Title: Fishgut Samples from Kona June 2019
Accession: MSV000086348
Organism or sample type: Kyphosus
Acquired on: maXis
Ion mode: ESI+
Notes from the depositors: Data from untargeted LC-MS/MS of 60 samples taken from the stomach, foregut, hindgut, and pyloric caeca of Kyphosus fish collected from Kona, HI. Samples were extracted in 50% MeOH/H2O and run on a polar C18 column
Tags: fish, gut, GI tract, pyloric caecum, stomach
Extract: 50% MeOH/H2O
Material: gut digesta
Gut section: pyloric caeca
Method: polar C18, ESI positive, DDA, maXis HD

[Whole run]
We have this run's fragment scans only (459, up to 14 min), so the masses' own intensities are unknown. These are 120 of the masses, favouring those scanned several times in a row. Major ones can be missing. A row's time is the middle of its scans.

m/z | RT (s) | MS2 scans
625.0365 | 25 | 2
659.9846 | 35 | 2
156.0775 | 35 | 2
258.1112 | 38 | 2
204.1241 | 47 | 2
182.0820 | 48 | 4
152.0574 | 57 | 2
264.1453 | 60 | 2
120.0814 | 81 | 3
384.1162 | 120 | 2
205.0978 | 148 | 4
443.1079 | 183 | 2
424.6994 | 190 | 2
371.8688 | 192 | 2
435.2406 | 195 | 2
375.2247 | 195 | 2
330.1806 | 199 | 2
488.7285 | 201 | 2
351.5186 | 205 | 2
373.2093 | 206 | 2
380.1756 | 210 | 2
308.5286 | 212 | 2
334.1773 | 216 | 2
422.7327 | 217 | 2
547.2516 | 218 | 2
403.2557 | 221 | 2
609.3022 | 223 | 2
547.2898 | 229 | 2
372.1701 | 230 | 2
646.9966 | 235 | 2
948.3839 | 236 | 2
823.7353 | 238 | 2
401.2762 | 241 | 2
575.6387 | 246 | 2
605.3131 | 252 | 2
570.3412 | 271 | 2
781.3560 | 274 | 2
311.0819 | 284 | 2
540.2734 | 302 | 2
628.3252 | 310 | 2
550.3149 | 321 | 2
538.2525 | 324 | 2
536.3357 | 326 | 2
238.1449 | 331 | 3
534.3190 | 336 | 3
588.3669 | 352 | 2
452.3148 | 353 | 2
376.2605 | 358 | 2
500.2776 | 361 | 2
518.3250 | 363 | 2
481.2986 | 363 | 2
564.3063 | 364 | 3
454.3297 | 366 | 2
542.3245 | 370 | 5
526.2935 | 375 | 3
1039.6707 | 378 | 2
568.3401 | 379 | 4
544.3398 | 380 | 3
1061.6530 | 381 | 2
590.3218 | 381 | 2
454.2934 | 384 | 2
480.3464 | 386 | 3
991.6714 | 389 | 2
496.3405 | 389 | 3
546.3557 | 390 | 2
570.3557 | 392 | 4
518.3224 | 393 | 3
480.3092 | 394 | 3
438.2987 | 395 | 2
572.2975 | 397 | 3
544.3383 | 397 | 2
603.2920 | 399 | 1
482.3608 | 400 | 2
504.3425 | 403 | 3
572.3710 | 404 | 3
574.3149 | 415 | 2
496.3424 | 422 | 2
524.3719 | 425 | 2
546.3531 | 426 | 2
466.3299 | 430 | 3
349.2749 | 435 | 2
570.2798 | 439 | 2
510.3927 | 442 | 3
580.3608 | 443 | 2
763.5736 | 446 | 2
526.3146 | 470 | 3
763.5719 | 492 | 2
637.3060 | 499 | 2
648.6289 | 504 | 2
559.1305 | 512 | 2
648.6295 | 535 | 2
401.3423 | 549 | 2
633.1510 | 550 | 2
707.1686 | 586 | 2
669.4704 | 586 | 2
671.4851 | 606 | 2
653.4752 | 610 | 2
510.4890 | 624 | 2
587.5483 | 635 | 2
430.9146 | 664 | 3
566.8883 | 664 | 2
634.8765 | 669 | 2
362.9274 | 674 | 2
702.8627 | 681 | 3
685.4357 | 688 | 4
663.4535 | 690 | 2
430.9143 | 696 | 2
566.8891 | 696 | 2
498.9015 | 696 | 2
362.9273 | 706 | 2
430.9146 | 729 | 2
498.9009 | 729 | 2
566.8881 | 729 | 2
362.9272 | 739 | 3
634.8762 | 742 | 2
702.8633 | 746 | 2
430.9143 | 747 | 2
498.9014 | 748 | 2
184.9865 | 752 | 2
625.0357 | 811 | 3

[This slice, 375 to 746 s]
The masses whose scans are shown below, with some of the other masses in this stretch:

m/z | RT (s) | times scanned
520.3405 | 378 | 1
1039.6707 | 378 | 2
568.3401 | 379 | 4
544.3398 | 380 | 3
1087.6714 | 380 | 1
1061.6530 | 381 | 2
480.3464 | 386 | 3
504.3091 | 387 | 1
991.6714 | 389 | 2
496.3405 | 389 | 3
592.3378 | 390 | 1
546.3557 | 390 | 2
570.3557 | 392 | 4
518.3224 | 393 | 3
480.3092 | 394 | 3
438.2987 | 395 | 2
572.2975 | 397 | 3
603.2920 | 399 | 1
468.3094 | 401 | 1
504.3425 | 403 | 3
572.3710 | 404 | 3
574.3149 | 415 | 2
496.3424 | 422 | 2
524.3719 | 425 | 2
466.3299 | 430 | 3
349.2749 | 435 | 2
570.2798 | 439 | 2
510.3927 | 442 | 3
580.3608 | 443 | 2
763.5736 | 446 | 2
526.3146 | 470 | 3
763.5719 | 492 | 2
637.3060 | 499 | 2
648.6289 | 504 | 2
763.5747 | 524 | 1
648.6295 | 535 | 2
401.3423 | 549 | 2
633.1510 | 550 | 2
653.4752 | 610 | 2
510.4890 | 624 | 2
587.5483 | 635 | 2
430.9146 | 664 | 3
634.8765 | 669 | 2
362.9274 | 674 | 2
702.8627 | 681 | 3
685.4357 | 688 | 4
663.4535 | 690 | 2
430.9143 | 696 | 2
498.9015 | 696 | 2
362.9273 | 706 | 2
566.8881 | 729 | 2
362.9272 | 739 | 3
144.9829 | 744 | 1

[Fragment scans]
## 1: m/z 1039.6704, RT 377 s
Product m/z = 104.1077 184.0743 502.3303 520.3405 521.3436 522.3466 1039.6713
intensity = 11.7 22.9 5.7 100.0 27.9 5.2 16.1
Best ion formula, uncertain: C52H101N2O14P2+. Much of the strong signal is not assigned to this ion.

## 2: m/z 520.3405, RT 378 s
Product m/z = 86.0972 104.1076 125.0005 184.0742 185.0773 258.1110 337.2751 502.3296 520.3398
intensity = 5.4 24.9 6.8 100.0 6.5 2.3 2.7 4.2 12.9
Lipid: LPC 18:2 (C26H50NO7P, [M+H]+). The chain is known only by its carbons and double bonds.
Peak formulas, by exact mass: 520.3398 C26H51NO7P+ precursor | 502.3296 C26H49NO6P+ | 184.0742 C5H15NO4P+ | 125.0005 C2H6O4P+ | 104.1076 C5H14NO+ | 86.0972 C5H12N+

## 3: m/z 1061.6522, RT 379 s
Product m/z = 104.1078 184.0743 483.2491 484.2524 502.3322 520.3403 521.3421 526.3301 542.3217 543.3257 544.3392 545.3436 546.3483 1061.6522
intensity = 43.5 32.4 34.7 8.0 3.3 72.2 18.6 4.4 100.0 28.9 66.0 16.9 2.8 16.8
Elutes with scan 2, and the two masses fit one molecule, C26H50NO7P, as [M+H]+ there and [2M+Na]+ here. So this ion is probably C52H100N2NaO14P2+.

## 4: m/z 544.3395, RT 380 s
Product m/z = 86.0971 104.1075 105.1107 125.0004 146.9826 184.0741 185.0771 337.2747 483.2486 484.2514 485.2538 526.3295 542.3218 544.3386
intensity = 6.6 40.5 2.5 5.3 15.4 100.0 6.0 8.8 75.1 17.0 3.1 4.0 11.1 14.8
Likely the lipid LPC 20:4 (C28H50NO7P, [M+H]+).
Peak formulas, by exact mass: 544.3386 C28H51NO7P+ precursor | 337.2747 C21H37O3+ | 184.0741 C5H15NO4P+ | 125.0004 C2H6O4P+ | 104.1075 C5H14NO+ | 86.0971 C5H12N+

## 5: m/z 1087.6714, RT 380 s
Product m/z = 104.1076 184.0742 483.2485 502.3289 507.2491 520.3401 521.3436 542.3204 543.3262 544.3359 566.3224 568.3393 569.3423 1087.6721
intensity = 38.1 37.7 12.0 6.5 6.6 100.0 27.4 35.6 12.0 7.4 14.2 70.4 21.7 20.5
Comes out with scan 4, and together they fit one molecule, C28H50NO7P, as [M+H]+ there and [2M+H]+ here. That would make the ion C56H101N2O14P2+.

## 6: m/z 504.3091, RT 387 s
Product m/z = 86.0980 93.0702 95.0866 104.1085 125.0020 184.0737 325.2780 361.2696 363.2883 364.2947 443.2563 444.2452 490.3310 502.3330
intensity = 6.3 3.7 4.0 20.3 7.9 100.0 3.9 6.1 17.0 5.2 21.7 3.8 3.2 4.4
Best ion formula, uncertain: C23H48NNaO7P+. The call may need more than this one scan.
Peak formulas, by exact mass: 443.2563 C21H41NaO6P+ | 363.2883 C21H40NaO3+ | 104.1085 C5H14NO+ | 95.0866 C7H11+

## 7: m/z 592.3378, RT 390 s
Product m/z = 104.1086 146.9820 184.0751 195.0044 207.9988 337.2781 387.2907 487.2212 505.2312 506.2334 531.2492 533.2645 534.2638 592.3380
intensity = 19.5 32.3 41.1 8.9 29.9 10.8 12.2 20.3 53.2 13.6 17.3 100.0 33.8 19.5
Likely the lipid LPC 22:5 (C30H52NO7P, [M+Na]+).
Peak formulas, by exact mass: 592.3380 C30H52NNaO7P+ precursor | 534.2638 C26H42NNaO7P+ | 533.2645 C27H43NaO7P+ | 337.2781 C24H35N+• | 207.9988 C3H8NNaO6P+ | 195.0044 C3H9NaO6P+ | 146.9820 C2H5NaO4P+

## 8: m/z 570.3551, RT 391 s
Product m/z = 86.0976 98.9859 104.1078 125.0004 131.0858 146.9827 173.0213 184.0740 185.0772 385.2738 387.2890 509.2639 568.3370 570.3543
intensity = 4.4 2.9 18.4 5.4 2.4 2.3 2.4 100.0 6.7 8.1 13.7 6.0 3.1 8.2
Elutes with scan 7, and the two masses fit one molecule, C30H52NO7P, as [M+Na]+ there and [M+H]+ here. Likely the lipid LPC 22:5 (C30H52NO7P, [M+H]+).
Peak formulas, by exact mass: 570.3543 C30H53NO7P+ precursor | 184.0740 C5H15NO4P+ | 125.0004 C2H6O4P+ | 104.1078 C5H14NO+ | 86.0976 C5H12N+

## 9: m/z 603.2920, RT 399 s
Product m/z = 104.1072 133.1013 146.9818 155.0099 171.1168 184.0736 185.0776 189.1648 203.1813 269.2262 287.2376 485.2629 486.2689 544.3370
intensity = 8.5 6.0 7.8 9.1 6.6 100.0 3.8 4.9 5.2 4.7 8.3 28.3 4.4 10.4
Small ions: 171.1168 C13H15+, 133.1013 C10H13+, 104.1072 C5H14NO+. No confident formula. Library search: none.

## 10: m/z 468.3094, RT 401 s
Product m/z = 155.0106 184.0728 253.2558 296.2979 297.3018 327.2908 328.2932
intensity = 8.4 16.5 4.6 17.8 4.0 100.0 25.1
Ion formula C22H47NO7P+; adduct and structure open. Likely class: Glycerophospholipids. A better scan would help confirm this.
Peak formulas, by exact mass: 327.2908 C20H39O3+ | 155.0106 C3H8O5P+

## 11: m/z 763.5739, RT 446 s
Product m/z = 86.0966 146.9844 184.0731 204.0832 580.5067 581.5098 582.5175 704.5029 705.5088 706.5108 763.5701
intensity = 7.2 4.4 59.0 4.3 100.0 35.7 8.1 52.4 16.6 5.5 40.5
Ion formula C42H81N2NaO6P+; adduct and structure open.

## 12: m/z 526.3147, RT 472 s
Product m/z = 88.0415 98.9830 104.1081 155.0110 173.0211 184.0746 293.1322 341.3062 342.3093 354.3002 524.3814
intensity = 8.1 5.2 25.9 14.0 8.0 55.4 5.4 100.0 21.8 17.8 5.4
[M+H]+ of LPS 18:0, C24H48NO9P.
Peak formulas, by exact mass: 354.3002 C21H40NO3+ | 341.3062 C21H41O3+ | 184.0746 C5H15NO4P+ | 173.0211 C3H10O6P+ | 155.0110 C3H8O5P+ | 104.1081 C5H14NO+

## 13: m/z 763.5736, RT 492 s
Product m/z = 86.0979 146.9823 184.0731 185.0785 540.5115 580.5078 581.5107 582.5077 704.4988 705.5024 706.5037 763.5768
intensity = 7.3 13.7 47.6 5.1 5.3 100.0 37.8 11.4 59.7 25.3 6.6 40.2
Ion C42H81N2NaO6P+, likely [M+Na]+ of C42H81N2O6P; structure open.
Peak formulas, by exact mass: 763.5768 C42H81N2NaO6P+ precursor | 704.4988 C39H72NNaO6P+ | 540.5115 C35H67NNaO+ | 146.9823 C2H5NaO4P+

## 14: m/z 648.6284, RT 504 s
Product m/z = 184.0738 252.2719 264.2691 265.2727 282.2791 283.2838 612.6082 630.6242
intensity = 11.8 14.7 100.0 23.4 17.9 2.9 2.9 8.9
Level 3: Cer 18:1;O2/24:1 | C42H81NO3 | [M+H]+. Double-bond positions are not determined.
Peak formulas, by exact mass: 630.6242 C42H80NO2+ | 282.2791 C18H36NO+ | 264.2691 C18H34N+

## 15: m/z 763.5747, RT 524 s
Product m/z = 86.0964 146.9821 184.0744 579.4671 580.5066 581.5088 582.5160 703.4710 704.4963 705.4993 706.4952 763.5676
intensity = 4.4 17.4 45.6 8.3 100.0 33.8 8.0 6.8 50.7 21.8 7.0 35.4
Ion formula C42H81N2NaO6P+; adduct and structure open.

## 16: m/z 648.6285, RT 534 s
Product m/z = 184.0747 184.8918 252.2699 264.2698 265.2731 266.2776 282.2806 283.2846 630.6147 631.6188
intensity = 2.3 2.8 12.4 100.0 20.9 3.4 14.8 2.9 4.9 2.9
Level 3: Cer 18:1;O2/24:1 | C42H81NO3 | [M+H]+. Double-bond positions are not determined.
Peak formulas, by exact mass: 282.2806 C18H36NO+ | 264.2698 C18H34N+ | 252.2699 C17H34N+

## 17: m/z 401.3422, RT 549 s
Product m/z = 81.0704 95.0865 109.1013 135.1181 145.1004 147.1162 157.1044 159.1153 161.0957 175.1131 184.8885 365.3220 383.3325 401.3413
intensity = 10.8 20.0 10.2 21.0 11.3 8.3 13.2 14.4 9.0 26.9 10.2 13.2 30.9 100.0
Ion formula C27H45O2+; adduct and structure open. Likely class: Steroids and steroid derivatives.
Structure candidates for C27H44O2 [M+H]+, most likely first: 5alpha-Cholestane-3,6-dione, CC(C)CCCC(C)C1CCC2C3CC(=O)C4CC(=O)CCC4(C)C3CCC12C: 0.10 | alfacalcidol, C=C1C(=CC=C2CCCC3(C)C2CCC3C(C)CCCC(C)C)CC(O)CC1O: 0.04 | something else: 0.86
Peak formulas, by exact mass: 401.3413 C27H45O2+ precursor | 383.3325 C27H43O+ | 365.3220 C27H41+ | 175.1131 C12H15O+ | 135.1181 C10H15+ | 109.1013 C8H13+ | 95.0865 C7H11+ | 81.0704 C6H9+

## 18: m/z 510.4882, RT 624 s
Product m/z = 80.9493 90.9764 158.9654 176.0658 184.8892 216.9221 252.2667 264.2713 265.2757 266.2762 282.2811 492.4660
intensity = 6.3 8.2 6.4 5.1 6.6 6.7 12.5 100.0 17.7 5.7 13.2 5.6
ceramide; Cer 18:1;O2/14:0; C32H63NO3; [M+H]+.
Peak formulas, by exact mass: 282.2811 C18H36NO+ | 264.2713 C18H34N+

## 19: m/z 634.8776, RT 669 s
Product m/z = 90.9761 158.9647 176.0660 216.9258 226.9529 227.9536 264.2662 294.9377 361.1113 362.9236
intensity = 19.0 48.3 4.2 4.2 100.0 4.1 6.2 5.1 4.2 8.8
Likely salt cluster ion.

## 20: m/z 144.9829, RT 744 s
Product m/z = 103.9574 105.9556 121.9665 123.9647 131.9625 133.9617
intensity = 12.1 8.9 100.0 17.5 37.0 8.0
Likely inorganic or metal-containing ion.

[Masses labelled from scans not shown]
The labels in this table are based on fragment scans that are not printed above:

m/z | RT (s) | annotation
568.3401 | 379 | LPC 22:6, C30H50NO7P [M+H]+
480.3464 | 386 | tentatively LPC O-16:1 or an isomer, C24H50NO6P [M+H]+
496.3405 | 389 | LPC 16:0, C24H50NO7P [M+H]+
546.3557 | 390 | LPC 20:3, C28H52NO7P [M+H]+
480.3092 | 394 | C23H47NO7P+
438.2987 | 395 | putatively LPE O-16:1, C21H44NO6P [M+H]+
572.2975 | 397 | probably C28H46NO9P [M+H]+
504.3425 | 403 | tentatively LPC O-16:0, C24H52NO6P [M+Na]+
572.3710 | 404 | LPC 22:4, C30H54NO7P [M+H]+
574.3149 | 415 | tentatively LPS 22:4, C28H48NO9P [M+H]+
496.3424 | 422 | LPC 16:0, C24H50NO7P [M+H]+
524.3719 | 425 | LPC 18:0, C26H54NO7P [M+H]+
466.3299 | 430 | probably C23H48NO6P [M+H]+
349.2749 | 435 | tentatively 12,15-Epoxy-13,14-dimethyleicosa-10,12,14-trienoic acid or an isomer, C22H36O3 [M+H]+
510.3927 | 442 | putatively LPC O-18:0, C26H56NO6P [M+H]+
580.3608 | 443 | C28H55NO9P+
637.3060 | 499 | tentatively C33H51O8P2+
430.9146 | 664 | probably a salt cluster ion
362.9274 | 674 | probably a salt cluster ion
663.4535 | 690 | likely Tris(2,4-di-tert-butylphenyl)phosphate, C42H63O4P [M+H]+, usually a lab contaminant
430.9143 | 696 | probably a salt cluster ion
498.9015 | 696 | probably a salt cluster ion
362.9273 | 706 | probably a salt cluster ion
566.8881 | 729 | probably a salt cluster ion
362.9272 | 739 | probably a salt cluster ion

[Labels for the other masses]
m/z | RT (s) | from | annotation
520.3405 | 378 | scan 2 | LPC 18:2, C26H50NO7P [M+H]+
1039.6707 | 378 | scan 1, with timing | probably [2M+H]+ of the molecule that gives 520.3405 (LPC 18:2)
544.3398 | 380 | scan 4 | likely LPC 20:4, C28H50NO7P [M+H]+
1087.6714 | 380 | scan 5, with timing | probably [2M+H]+ of the molecule that gives 544.3398 (likely LPC 20:4)
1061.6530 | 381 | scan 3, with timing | probably [2M+Na]+ of the molecule that gives 520.3405 (LPC 18:2)
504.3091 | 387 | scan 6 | tentatively C23H48NNaO7P+
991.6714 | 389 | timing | probably [2M+H]+ of the molecule that gives 496.3405 (LPC 16:0)
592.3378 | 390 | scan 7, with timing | probably [M+Na]+ of the molecule that gives 570.3557 (likely LPC 22:5)
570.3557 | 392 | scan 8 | likely LPC 22:5, C30H52NO7P [M+H]+
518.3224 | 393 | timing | probably [M+Na]+ of the molecule that gives 496.3405 (LPC 16:0)
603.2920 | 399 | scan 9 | unlabelled
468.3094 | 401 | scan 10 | probably C22H47NO7P+
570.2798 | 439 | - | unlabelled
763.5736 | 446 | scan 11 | probably C42H81N2NaO6P+
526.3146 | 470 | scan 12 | LPS 18:0, C24H48NO9P [M+H]+
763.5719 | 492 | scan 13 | probably C42H81N2O6P [M+Na]+
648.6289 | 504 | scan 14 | Cer 18:1;O2/24:1, C42H81NO3 [M+H]+
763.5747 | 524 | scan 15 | probably C42H81N2NaO6P+
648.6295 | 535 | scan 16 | Cer 18:1;O2/24:1, C42H81NO3 [M+H]+
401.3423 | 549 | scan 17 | C27H45O2+
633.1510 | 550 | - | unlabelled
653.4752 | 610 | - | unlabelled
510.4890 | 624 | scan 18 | Cer 18:1;O2/14:0, C32H63NO3 [M+H]+
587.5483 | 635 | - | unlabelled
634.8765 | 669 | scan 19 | probably a salt cluster ion
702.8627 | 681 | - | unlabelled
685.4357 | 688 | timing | probably [M+Na]+ of the molecule that gives 663.4535 (likely Tris(2,4-di-tert-butylphenyl)phosphate), usually a lab contaminant
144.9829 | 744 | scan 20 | probably an inorganic or metal-containing ion

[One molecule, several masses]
- At 378 s, 3 masses probably come from one molecule, LPC 18:2 (C26H50NO7P): 520.3405 [M+H]+, 1039.6707 [2M+H]+ and 1061.6530 [2M+Na]+.
- At 380 s, 2 masses probably come from one molecule, likely LPC 20:4 (C28H50NO7P): 544.3398 [M+H]+ and 1087.6714 [2M+H]+.
- At 389 s, 3 masses probably come from one molecule, LPC 16:0 (C24H50NO7P): 496.3405 [M+H]+, 518.3224 [M+Na]+ and 991.6714 [2M+H]+.
- At 392 s, 2 masses probably come from one molecule, likely LPC 22:5 (C30H52NO7P): 570.3557 [M+H]+ and 592.3378 [M+Na]+.
- At 690 s, 2 masses probably come from one molecule, likely Tris(2,4-di-tert-butylphenyl)phosphate (C42H63O4P), usually a lab contaminant: 663.4535 [M+H]+ and 685.4357 [M+Na]+.